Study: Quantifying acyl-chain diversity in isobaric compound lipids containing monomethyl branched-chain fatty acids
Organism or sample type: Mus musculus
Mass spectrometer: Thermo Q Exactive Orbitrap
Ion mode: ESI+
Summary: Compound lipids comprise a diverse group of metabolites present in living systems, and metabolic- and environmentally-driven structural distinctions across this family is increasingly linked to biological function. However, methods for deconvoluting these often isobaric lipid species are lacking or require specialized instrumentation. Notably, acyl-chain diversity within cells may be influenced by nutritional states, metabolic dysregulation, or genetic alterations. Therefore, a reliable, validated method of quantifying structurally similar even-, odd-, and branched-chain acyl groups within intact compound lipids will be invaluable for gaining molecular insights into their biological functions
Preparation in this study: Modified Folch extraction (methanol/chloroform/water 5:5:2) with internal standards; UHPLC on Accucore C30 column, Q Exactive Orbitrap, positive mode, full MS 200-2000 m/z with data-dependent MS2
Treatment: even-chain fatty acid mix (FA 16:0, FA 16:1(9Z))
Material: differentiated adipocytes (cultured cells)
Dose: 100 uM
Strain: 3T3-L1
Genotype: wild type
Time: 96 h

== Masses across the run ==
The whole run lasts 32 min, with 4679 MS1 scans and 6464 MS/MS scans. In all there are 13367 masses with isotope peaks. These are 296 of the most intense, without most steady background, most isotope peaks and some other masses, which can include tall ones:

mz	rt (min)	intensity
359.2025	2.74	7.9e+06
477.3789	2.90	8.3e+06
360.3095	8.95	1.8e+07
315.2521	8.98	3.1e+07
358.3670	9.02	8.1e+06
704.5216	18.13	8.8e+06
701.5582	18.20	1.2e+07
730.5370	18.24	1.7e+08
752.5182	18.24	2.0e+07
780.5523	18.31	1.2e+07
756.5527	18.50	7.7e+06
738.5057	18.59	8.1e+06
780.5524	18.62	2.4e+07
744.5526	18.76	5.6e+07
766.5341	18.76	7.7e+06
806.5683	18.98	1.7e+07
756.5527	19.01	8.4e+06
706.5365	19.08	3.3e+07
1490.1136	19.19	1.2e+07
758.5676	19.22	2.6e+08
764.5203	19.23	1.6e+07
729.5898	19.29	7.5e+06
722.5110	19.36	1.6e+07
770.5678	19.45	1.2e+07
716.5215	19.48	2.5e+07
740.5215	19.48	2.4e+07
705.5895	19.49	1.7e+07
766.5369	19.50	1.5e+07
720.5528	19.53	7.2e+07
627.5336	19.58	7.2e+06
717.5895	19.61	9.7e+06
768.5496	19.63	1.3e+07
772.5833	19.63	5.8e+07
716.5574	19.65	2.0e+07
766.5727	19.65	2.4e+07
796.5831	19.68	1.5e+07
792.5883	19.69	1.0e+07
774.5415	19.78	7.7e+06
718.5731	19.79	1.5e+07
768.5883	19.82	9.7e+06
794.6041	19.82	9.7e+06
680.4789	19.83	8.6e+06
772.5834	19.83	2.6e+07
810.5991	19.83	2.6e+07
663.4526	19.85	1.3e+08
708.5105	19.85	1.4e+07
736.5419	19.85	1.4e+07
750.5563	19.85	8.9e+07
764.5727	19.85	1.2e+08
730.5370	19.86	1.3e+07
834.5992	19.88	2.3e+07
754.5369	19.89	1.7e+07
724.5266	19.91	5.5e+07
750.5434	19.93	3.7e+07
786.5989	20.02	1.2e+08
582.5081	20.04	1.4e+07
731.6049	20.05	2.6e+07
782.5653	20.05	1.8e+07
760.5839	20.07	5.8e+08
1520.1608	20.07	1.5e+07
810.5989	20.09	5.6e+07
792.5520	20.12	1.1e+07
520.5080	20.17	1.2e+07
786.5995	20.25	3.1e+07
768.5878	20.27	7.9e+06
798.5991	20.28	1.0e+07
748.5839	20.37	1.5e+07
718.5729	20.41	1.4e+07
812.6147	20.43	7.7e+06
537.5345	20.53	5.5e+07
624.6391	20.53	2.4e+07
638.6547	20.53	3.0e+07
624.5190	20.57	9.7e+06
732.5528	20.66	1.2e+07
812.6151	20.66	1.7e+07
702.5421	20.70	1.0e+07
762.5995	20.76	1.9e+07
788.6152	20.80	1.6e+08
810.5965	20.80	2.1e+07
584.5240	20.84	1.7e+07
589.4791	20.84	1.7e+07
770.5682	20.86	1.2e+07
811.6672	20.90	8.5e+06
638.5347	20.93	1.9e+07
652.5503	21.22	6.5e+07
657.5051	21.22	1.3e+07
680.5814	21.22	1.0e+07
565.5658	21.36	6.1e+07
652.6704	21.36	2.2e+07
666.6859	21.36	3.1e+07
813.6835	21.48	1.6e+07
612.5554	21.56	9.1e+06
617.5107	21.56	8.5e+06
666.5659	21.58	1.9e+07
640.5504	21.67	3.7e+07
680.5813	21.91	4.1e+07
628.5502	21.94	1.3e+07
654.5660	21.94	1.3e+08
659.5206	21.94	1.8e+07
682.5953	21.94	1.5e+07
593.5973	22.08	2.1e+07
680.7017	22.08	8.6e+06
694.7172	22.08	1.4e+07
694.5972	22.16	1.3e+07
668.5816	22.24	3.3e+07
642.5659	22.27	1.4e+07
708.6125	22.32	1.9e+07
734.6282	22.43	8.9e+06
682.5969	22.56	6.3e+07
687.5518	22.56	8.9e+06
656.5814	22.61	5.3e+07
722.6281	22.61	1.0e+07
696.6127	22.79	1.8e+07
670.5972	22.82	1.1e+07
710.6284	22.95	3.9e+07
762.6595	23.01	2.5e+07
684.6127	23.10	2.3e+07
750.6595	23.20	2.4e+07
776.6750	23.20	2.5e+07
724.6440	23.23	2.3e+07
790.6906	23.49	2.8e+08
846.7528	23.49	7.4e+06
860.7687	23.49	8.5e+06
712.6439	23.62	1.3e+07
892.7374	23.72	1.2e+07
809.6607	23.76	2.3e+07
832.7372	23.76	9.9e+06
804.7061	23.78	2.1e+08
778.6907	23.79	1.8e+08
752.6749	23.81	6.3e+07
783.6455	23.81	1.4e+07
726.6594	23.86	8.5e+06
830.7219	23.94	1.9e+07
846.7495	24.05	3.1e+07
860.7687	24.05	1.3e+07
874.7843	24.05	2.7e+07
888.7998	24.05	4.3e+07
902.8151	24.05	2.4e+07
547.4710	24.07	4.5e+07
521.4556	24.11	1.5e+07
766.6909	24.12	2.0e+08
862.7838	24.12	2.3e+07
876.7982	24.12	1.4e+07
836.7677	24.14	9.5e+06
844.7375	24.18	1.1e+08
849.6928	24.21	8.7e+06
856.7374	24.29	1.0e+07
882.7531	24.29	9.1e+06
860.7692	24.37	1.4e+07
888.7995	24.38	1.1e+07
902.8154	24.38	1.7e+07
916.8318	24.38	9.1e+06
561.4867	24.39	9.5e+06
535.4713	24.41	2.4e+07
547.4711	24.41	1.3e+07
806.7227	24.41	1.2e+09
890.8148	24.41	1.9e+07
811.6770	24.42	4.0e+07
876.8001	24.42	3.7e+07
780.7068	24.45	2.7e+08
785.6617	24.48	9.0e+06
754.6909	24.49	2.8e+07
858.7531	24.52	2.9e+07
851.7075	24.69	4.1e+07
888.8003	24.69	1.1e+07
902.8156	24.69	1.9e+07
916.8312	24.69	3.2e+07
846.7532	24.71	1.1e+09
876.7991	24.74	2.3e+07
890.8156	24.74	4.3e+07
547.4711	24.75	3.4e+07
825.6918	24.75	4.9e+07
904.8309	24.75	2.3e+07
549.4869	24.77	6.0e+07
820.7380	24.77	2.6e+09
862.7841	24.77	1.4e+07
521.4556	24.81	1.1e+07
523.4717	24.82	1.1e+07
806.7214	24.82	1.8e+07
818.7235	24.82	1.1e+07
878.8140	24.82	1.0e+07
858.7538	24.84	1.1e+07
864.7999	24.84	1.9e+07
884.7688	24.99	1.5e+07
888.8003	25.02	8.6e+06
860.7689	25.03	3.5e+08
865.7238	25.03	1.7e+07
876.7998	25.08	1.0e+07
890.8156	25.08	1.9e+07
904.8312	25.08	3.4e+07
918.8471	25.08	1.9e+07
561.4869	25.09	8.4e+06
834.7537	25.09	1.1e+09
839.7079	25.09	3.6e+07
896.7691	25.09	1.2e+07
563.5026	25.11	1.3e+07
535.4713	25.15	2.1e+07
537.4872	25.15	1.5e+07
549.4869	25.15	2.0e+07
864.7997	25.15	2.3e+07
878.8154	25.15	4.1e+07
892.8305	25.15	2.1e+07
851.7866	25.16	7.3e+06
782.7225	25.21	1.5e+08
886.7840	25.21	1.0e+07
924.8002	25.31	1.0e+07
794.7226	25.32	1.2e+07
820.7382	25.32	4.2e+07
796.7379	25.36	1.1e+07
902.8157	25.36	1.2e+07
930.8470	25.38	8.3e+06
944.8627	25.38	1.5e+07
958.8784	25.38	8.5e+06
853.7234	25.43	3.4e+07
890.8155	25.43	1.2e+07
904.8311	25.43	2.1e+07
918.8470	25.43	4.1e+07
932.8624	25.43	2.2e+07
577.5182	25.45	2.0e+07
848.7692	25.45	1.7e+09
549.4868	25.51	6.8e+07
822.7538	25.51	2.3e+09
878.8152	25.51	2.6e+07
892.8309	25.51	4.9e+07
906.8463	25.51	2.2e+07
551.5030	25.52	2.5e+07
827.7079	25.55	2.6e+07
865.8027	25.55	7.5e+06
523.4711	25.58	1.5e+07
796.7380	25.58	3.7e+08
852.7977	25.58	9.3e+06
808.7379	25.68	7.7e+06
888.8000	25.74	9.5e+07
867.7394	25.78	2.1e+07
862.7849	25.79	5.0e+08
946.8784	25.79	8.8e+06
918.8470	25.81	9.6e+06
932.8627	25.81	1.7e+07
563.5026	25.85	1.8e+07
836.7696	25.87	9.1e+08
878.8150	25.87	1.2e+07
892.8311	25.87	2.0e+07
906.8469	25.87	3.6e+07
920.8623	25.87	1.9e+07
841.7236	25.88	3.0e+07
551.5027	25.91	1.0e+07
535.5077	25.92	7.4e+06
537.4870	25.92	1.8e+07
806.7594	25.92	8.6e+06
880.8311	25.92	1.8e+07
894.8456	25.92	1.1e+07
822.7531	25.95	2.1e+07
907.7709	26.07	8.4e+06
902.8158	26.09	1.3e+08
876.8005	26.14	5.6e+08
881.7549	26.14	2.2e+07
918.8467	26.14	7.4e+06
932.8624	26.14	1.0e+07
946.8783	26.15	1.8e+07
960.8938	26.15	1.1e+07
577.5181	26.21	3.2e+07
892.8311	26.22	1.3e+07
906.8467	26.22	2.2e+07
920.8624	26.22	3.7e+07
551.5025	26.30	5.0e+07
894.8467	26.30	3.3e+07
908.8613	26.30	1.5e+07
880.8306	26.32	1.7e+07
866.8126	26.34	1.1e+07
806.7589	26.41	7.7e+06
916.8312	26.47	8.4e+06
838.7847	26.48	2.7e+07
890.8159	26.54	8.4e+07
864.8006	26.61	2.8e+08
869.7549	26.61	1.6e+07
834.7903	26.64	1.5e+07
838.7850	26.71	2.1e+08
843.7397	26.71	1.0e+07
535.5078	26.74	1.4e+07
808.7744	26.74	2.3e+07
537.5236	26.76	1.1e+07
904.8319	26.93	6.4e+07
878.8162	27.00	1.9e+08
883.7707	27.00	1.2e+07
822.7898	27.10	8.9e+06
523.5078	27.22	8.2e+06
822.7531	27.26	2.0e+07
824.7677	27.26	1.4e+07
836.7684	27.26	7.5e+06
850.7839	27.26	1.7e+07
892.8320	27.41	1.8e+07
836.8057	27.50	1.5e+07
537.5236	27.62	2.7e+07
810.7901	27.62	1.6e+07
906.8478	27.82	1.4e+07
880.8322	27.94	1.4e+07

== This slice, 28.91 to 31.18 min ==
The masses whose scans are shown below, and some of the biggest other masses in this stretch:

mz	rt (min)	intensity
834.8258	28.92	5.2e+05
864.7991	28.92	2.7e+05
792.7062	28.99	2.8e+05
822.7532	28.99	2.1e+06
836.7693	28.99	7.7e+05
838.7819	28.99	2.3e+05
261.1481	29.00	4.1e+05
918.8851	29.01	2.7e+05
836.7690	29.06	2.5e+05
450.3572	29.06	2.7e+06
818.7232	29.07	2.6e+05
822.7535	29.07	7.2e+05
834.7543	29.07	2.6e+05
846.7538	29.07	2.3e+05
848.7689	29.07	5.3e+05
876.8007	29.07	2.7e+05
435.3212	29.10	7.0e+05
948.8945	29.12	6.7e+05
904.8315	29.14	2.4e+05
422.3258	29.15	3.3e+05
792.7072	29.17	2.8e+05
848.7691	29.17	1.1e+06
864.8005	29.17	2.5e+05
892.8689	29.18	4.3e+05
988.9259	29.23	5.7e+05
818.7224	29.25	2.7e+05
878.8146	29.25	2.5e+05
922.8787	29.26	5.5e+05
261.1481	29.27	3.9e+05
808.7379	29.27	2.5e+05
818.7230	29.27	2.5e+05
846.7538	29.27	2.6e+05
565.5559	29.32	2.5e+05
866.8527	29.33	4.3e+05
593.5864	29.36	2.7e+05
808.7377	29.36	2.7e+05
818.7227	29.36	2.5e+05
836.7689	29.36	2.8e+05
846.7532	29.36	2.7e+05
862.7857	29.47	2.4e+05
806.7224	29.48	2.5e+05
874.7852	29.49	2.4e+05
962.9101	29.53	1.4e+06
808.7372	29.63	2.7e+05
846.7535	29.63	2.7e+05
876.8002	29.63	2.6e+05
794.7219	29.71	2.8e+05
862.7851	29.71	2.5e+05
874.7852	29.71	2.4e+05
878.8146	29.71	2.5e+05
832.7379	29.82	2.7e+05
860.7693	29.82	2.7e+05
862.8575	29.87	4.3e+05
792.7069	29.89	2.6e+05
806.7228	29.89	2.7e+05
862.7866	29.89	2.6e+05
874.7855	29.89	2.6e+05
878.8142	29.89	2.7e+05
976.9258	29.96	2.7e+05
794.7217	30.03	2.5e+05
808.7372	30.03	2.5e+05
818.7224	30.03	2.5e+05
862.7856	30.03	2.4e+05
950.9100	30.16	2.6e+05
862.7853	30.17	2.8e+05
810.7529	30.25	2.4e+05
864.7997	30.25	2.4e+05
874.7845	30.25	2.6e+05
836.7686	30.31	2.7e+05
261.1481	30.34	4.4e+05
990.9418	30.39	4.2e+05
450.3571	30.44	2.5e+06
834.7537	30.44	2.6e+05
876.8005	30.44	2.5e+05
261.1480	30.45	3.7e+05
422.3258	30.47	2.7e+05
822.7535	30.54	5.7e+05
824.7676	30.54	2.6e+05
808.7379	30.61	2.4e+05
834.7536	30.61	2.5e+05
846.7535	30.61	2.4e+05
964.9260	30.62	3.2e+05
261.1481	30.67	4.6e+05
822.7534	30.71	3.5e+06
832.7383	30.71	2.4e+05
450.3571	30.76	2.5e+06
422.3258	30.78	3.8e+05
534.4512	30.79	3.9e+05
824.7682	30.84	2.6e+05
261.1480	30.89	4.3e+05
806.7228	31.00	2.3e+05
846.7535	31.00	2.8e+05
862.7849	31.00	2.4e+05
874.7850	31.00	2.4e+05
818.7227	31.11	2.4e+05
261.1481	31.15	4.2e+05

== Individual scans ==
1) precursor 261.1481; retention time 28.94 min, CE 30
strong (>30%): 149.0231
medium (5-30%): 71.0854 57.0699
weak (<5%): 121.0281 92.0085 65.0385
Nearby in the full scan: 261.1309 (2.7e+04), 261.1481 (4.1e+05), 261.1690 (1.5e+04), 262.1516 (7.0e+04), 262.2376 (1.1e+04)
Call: Ion formula C16H21O3+; adduct and structure open.
Annotated peaks: 57.0699 C4H9+; 71.0854 C5H11+ loss of C11H10O3; 149.0231 C8H5O3+ loss of C8H16

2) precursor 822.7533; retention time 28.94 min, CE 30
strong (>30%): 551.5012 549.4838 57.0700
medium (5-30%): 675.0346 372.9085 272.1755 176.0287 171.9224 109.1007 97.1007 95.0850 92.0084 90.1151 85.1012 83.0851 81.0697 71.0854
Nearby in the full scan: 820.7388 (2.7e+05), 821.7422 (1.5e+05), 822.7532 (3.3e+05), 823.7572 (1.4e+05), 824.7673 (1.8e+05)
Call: Lipid: TG 48:1 (C51H96O6, [M+NH4]+).
Annotated peaks: 57.0700 C4H9+; 71.0854 C5H11+; 81.0697 C6H9+; 83.0851 C6H11+; 85.1012 C6H13+; 95.0850 C7H11+; 97.1007 C7H13+; 109.1007 C8H13+; 272.1755 C18H24O2+•; 551.5012 C35H67O4+

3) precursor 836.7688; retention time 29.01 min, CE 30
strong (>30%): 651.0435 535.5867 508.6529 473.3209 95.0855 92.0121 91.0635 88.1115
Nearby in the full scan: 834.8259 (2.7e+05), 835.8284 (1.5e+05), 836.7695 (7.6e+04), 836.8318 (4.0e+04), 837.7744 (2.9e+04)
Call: Ion formula C52H102NO6+; adduct and structure open.
Annotated peaks: 95.0855 C7H11+

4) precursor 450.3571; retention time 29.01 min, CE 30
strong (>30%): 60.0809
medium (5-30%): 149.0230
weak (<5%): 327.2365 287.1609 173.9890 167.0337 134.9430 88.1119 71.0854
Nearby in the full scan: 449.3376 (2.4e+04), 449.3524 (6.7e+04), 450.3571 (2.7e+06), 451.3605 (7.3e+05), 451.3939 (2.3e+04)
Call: Ion formula C27H48NO4+; adduct and structure open.
Annotated peaks: 60.0809 C3H10N+; 149.0230 C8H5O3+

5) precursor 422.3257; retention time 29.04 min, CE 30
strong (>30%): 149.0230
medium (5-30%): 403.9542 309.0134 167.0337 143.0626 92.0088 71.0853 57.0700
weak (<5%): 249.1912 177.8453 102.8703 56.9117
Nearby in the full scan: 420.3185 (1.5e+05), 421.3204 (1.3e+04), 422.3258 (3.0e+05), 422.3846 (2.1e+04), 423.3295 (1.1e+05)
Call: C25H44NO4+; most likely C25H40O4 as [M+NH4]+. No structure assigned. Likely class: Benzene and substituted derivatives.
Annotated peaks: 57.0700 C4H9+; 71.0853 C5H11+; 149.0230 C8H5O3+; 167.0337 C8H7O4+

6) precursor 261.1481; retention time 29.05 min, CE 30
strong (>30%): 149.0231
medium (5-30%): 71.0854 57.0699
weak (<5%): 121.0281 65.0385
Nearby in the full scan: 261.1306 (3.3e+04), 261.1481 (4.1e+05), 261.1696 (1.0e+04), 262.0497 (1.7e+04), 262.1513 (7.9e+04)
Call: Ion formula C16H21O3+; adduct and structure open. Likely class: Benzene and substituted derivatives.
Annotated peaks: 57.0699 C4H9+; 71.0854 C5H11+ loss of C11H10O3; 149.0231 C8H5O3+ loss of C8H16

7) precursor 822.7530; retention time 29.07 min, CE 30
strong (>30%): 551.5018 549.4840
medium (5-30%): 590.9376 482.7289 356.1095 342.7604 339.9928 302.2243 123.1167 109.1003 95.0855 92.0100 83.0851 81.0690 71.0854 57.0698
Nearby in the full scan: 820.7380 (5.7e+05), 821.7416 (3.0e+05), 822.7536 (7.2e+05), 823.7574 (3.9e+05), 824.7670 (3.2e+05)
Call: Lipid: TG 48:1 (C51H96O6, [M+NH4]+).
Annotated peaks: 57.0698 C4H9+; 71.0854 C5H11+; 81.0690 C6H9+; 83.0851 C6H11+; 95.0855 C7H11+; 109.1003 C8H13+; 123.1167 C9H15+; 551.5018 C35H67O4+

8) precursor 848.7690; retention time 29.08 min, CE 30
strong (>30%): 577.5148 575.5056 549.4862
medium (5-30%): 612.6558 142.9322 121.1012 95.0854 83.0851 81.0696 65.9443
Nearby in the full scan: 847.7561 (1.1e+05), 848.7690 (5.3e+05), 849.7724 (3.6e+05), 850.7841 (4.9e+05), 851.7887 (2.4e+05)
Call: Lipid: TG 50:2 (C53H98O6, [M+NH4]+).
Annotated peaks: 81.0696 C6H9+; 83.0851 C6H11+; 95.0854 C7H11+; 121.1012 C9H13+; 549.4862 C35H65O4+

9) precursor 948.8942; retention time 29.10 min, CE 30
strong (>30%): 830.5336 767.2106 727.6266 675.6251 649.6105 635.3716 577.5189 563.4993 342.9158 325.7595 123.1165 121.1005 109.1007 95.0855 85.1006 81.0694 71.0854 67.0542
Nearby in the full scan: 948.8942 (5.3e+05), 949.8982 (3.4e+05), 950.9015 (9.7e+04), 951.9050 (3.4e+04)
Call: Level 3: TG 57:1 | C60H114O6 | [M+NH4]+.
Annotated peaks: 67.0542 C5H7+; 71.0854 C5H11+; 81.0694 C6H9+; 85.1006 C6H13+; 95.0855 C7H11+; 109.1007 C8H13+; 121.1005 C9H13+; 123.1165 C9H15+; 577.5189 C37H69O4+; 649.6105 C42H81O4+; 675.6251 C44H83O4+

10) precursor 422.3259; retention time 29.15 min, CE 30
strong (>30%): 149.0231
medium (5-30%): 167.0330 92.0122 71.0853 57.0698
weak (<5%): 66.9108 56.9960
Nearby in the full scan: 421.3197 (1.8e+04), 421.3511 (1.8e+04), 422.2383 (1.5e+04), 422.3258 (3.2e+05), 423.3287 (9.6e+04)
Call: C25H44NO4+; most likely C25H40O4 as [M+NH4]+. No structure assigned. Likely class: Benzene and substituted derivatives.
Annotated peaks: 56.9960 C2HO2+; 57.0698 C4H9+; 71.0853 C5H11+; 149.0231 C8H5O3+; 167.0330 C8H7O4+

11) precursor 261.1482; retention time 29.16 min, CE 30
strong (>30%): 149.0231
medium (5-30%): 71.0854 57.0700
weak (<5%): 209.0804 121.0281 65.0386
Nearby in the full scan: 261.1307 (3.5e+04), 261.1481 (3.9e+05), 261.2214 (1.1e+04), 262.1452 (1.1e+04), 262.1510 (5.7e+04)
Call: Ion formula C16H21O3+; adduct and structure open. Likely class: Benzene and substituted derivatives.
Annotated peaks: 57.0700 C4H9+; 71.0854 C5H11+ loss of C11H10O3; 149.0231 C8H5O3+ loss of C8H16

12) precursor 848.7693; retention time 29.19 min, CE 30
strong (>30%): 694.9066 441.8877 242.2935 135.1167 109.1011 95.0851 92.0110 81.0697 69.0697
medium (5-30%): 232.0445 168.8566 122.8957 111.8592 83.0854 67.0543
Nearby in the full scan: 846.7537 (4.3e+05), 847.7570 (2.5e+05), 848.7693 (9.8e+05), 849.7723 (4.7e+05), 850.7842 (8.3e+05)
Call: C53H102NO6+; most likely C53H98O6 as [M+NH4]+. No structure assigned.
Annotated peaks: 67.0543 C5H7+; 69.0697 C5H9+; 81.0697 C6H9+; 83.0854 C6H11+; 95.0851 C7H11+; 109.1011 C8H13+; 135.1167 C10H15+

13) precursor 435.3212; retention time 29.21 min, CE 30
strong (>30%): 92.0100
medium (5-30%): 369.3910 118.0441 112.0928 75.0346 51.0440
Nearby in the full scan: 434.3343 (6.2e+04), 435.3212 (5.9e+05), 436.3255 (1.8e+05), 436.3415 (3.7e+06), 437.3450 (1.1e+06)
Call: Tentative formulas, best first: C25H43N2O4+, score 0.11. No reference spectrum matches.

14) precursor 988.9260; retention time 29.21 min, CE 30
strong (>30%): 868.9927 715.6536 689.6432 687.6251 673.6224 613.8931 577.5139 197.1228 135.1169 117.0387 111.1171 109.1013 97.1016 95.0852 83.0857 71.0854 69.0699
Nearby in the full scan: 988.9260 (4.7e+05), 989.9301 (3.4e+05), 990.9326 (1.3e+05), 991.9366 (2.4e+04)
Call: Level 3: TG 60:2 | C63H118O6 | [M+NH4]+. Only the total of carbons and double bonds is known.
Annotated peaks: 69.0699 C5H9+; 71.0854 C5H11+; 83.0857 C6H11+; 95.0852 C7H11+; 97.1016 C7H13+; 109.1013 C8H13+; 111.1171 C8H15+; 135.1169 C10H15+; 687.6251 C45H83O4+; 689.6432 C45H85O4+

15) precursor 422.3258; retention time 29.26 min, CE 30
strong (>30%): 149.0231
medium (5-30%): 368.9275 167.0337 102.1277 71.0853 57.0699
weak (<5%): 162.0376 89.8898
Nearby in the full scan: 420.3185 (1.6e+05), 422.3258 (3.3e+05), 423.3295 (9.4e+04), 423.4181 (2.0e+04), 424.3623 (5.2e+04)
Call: C25H44NO4+; most likely C25H40O4 as [M+NH4]+. No structure assigned.
Annotated peaks: 57.0699 C4H9+; 71.0853 C5H11+; 149.0231 C8H5O3+; 167.0337 C8H7O4+

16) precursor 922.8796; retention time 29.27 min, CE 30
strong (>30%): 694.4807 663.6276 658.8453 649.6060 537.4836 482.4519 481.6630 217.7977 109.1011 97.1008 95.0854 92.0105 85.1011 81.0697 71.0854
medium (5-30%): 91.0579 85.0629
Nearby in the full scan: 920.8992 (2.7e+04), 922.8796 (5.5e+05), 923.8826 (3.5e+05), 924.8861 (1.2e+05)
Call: Ion formula probably C58H116NO6+.

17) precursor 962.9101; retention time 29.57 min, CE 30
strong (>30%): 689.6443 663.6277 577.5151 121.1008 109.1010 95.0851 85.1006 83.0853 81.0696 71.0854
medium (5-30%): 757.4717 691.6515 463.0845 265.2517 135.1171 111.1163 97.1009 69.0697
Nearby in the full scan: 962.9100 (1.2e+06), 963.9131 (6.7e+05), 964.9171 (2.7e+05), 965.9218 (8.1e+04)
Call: triacylglycerol; TG 58:1; C61H116O6; [M+NH4]+.
Annotated peaks: 69.0697 C5H9+; 71.0854 C5H11+; 81.0696 C6H9+; 83.0853 C6H11+; 85.1006 C6H13+; 95.0851 C7H11+; 97.1009 C7H13+; 109.1010 C8H13+; 111.1163 C8H15+; 121.1008 C9H13+; 135.1171 C10H15+; 265.2517 C18H33O+; 663.6277 C43H83O4+; 689.6443 C45H85O4+

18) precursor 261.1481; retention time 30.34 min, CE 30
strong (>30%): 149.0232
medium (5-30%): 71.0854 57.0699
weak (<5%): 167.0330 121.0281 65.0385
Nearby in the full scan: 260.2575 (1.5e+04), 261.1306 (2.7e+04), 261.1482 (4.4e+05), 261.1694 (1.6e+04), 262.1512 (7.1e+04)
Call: Ion formula C16H21O3+; adduct and structure open.
Annotated peaks: 57.0699 C4H9+; 71.0854 C5H11+ loss of C11H10O3; 149.0232 C8H5O3+ loss of C8H16

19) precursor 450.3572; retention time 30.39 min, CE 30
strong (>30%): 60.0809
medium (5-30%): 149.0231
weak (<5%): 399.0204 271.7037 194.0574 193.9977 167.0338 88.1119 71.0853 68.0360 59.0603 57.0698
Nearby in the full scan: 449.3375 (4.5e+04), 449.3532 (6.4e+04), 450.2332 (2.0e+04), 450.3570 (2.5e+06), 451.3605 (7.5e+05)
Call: Ion formula C27H48NO4+; adduct and structure open.
Annotated peaks: 60.0809 C3H10N+; 149.0231 C8H5O3+

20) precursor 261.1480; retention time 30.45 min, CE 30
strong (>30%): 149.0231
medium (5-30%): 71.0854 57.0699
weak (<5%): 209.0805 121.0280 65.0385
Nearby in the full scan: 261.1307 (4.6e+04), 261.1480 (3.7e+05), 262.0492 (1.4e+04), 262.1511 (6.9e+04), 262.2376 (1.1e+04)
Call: Ion formula C16H21O3+; adduct and structure open. Likely class: Benzene and substituted derivatives.
Annotated peaks: 57.0699 C4H9+; 71.0854 C5H11+ loss of C11H10O3; 121.0280 C7H5O2+ loss of C9H16O; 149.0231 C8H5O3+ loss of C8H16

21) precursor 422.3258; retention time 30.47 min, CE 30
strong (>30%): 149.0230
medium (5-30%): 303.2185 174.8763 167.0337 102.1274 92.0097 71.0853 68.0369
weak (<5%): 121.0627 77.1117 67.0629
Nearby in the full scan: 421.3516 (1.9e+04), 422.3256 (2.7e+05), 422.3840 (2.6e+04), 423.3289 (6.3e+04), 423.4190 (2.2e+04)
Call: C25H44NO4+; most likely C25H40O4 as [M+NH4]+. No structure assigned.
Annotated peaks: 71.0853 C5H11+; 149.0230 C8H5O3+; 167.0337 C8H7O4+

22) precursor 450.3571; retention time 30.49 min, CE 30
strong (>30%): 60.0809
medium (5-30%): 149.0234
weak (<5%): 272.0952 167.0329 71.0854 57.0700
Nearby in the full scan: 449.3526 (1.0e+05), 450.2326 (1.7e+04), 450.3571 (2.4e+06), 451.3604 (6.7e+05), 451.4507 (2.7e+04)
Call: Ion formula C27H48NO4+; adduct and structure open.
Annotated peaks: 60.0809 C3H10N+; 149.0234 C8H5O3+

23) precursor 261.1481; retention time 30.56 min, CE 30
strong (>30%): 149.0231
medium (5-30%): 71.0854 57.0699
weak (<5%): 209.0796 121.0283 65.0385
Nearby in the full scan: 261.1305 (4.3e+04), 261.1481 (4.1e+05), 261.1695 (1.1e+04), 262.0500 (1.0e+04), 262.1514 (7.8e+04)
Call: Ion formula C16H21O3+; adduct and structure open. Likely class: Benzene and substituted derivatives.
Annotated peaks: 57.0699 C4H9+; 71.0854 C5H11+ loss of C11H10O3; 149.0231 C8H5O3+ loss of C8H16

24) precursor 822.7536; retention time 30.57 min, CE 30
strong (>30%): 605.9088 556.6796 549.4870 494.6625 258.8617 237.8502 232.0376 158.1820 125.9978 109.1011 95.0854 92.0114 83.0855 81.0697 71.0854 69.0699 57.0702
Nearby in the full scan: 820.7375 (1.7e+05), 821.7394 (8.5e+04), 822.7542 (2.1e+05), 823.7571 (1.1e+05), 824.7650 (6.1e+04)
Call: Ion formula probably C51H100NO6+.
Annotated peaks: 57.0702 C4H9+; 69.0699 C5H9+; 71.0854 C5H11+; 81.0697 C6H9+; 83.0855 C6H11+; 95.0854 C7H11+; 109.1011 C8H13+; 549.4870 C35H65O4+

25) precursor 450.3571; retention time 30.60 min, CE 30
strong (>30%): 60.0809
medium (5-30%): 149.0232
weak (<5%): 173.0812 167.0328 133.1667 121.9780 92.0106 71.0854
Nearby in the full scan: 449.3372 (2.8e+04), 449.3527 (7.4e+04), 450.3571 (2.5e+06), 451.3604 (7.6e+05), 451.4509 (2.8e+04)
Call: Ion formula C27H48NO4+; adduct and structure open.
Annotated peaks: 60.0809 C3H10N+; 149.0232 C8H5O3+

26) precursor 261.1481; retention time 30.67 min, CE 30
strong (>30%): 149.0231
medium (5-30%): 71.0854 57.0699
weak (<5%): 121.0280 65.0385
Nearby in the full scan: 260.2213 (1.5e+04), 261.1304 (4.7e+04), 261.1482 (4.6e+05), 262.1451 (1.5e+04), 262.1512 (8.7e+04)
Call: Ion formula C16H21O3+; adduct and structure open.
Annotated peaks: 57.0699 C4H9+; 71.0854 C5H11+ loss of C11H10O3; 149.0231 C8H5O3+ loss of C8H16

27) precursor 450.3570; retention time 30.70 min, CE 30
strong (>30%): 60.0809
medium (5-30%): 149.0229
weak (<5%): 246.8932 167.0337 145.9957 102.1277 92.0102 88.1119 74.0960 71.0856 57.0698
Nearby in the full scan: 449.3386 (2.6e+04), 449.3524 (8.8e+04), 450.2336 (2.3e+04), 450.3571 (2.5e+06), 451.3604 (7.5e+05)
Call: Ion formula C27H48NO4+; adduct and structure open.
Annotated peaks: 60.0809 C3H10N+; 149.0229 C8H5O3+

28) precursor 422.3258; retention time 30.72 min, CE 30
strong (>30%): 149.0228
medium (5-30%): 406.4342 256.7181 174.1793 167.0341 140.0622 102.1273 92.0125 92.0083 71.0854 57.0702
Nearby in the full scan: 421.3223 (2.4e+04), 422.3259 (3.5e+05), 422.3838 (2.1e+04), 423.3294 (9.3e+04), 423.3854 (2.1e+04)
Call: C25H44NO4+; most likely C25H40O4 as [M+NH4]+. No structure assigned.
Annotated peaks: 57.0702 C4H9+; 71.0854 C5H11+; 149.0228 C8H5O3+; 167.0341 C8H7O4+

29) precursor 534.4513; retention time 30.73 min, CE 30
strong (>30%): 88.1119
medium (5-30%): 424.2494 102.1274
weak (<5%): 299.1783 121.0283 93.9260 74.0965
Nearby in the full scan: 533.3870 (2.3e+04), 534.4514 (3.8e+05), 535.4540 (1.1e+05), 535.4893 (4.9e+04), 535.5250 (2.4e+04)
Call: Formula only (level 4): ion C33H60NO4+; adduct uncertain.
Annotated peaks: 74.0965 C4H12N+; 88.1119 C5H14N+; 102.1274 C6H16N+; 121.0283 C7H5O2+

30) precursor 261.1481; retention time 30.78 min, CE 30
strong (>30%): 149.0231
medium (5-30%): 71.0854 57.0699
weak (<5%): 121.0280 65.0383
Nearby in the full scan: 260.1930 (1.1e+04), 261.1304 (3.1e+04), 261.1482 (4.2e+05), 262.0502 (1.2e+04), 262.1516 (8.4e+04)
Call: Ion formula C16H21O3+; adduct and structure open. Likely class: Benzene and substituted derivatives.
Annotated peaks: 57.0699 C4H9+; 71.0854 C5H11+ loss of C11H10O3; 149.0231 C8H5O3+ loss of C8H16

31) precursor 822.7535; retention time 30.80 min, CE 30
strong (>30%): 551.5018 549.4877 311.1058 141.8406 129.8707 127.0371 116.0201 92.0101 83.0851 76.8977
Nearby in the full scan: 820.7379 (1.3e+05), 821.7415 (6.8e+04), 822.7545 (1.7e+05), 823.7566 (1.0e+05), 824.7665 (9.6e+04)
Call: Level 3: TG 48:1 | C51H96O6 | [M+NH4]+. Only the total of carbons and double bonds is known.
Annotated peaks: 83.0851 C6H11+; 549.4877 C35H65O4+; 551.5018 C35H67O4+

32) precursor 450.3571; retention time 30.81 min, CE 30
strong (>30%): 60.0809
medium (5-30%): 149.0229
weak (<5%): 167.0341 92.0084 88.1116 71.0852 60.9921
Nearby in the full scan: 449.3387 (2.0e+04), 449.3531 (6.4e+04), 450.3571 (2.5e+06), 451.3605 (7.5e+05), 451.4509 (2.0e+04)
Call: Ion formula C27H48NO4+; adduct and structure open.
Annotated peaks: 60.0809 C3H10N+; 149.0229 C8H5O3+

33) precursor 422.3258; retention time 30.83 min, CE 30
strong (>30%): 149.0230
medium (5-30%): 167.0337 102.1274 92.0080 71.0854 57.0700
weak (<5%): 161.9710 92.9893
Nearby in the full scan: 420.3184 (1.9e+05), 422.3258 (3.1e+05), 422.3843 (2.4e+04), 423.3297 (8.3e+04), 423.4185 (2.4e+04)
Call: C25H44NO4+; most likely C25H40O4 as [M+NH4]+. No structure assigned.
Annotated peaks: 57.0700 C4H9+; 71.0854 C5H11+; 149.0230 C8H5O3+; 167.0337 C8H7O4+

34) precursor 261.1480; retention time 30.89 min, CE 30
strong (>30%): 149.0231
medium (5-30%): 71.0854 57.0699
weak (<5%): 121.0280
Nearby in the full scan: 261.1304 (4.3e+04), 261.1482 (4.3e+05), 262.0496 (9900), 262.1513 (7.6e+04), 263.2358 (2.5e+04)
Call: Ion formula C16H21O3+; adduct and structure open.
Annotated peaks: 57.0699 C4H9+; 71.0854 C5H11+ loss of C11H10O3; 149.0231 C8H5O3+ loss of C8H16

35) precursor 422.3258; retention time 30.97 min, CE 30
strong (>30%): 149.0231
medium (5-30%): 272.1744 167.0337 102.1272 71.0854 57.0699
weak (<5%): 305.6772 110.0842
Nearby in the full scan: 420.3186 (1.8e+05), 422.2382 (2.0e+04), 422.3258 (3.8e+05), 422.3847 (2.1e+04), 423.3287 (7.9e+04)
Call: C25H44NO4+; most likely C25H40O4 as [M+NH4]+. No structure assigned.
Annotated peaks: 57.0699 C4H9+; 71.0854 C5H11+; 149.0231 C8H5O3+; 167.0337 C8H7O4+

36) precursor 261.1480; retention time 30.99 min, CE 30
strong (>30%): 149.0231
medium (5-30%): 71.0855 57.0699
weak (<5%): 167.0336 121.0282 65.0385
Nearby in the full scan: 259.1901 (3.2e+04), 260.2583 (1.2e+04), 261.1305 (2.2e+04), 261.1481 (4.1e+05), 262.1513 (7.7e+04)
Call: Ion formula C16H21O3+; adduct and structure open. Likely class: Benzene and substituted derivatives.
Annotated peaks: 57.0699 C4H9+; 71.0855 C5H11+ loss of C11H10O3; 149.0231 C8H5O3+ loss of C8H16

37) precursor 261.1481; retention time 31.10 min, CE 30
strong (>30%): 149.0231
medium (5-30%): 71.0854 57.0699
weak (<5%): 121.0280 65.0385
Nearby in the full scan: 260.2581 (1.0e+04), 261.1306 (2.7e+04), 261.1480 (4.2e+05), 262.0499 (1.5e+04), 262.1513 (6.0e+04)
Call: Ion formula C16H21O3+; adduct and structure open.
Annotated peaks: 57.0699 C4H9+; 71.0854 C5H11+ loss of C11H10O3; 149.0231 C8H5O3+ loss of C8H16

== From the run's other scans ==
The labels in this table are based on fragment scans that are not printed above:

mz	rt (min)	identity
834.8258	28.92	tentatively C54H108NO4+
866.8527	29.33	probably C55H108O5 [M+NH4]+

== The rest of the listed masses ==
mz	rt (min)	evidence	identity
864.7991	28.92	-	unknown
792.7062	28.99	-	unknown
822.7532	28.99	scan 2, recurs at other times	TG 48:1, C51H96O6 [M+NH4]+ (perhaps background, or a peak's tail)
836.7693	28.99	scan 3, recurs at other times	C52H102NO6+ (perhaps background, or a peak's tail)
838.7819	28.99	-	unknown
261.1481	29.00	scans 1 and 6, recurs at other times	C16H21O3+ (perhaps background, or a peak's tail)
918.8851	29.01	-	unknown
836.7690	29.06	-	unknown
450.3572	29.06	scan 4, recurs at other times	C27H48NO4+ (perhaps background, or a peak's tail)
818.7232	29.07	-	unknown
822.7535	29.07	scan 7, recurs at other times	TG 48:1, C51H96O6 [M+NH4]+ (perhaps background, or a peak's tail)
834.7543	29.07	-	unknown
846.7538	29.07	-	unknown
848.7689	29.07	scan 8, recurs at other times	TG 50:2, C53H98O6 [M+NH4]+ (perhaps background, or a peak's tail)
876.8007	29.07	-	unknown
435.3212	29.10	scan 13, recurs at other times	unknown (perhaps background, or a peak's tail)
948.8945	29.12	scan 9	TG 57:1, C60H114O6 [M+NH4]+
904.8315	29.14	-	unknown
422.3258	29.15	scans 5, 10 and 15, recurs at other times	probably C25H40O4 [M+NH4]+ (perhaps background, or a peak's tail)
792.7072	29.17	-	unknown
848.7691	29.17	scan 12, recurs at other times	probably C53H98O6 [M+NH4]+ (perhaps background, or a peak's tail)
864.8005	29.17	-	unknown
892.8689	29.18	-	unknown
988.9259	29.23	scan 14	TG 60:2, C63H118O6 [M+NH4]+
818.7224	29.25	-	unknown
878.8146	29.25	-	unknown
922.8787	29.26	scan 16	tentatively C58H116NO6+
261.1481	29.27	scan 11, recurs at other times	C16H21O3+ (perhaps background, or a peak's tail)
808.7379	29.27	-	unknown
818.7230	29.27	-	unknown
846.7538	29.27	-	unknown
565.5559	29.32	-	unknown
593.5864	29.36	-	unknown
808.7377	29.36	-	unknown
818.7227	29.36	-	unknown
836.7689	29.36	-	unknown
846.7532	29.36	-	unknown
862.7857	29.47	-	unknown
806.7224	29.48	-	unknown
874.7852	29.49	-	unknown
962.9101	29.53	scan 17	TG 58:1, C61H116O6 [M+NH4]+
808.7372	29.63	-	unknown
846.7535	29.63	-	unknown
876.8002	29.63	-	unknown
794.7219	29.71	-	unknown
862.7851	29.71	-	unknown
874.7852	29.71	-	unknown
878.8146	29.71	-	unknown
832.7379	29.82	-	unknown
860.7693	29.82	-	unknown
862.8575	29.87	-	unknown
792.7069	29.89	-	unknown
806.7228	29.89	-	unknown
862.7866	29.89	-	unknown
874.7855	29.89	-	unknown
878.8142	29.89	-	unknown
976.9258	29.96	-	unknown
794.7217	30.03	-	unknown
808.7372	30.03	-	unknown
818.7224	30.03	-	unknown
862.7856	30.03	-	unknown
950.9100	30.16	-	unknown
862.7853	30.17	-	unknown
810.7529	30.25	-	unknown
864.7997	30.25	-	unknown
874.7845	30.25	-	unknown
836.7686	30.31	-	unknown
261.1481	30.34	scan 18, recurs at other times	C16H21O3+ (perhaps background, or a peak's tail)
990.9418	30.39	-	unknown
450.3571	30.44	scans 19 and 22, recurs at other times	C27H48NO4+ (perhaps background, or a peak's tail)
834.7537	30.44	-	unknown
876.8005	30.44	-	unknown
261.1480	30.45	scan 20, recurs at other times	C16H21O3+ (perhaps background, or a peak's tail)
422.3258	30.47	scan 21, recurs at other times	probably C25H40O4 [M+NH4]+ (perhaps background, or a peak's tail)
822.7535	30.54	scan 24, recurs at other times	tentatively C51H100NO6+ (perhaps background, or a peak's tail)
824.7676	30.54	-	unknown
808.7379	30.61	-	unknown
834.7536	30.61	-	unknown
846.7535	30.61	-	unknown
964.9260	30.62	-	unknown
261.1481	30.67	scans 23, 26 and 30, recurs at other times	C16H21O3+ (perhaps background, or a peak's tail)
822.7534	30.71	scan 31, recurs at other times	TG 48:1, C51H96O6 [M+NH4]+ (perhaps background, or a peak's tail)
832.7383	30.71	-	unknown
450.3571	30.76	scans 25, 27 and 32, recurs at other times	C27H48NO4+ (perhaps background, or a peak's tail)
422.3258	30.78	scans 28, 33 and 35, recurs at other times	probably C25H40O4 [M+NH4]+ (perhaps background, or a peak's tail)
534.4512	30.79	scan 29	C33H60NO4+
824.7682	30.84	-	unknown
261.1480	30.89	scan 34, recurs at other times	C16H21O3+ (perhaps background, or a peak's tail)
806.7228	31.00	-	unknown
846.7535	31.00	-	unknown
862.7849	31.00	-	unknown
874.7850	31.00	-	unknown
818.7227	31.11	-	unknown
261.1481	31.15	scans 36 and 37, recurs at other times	C16H21O3+ (perhaps background, or a peak's tail)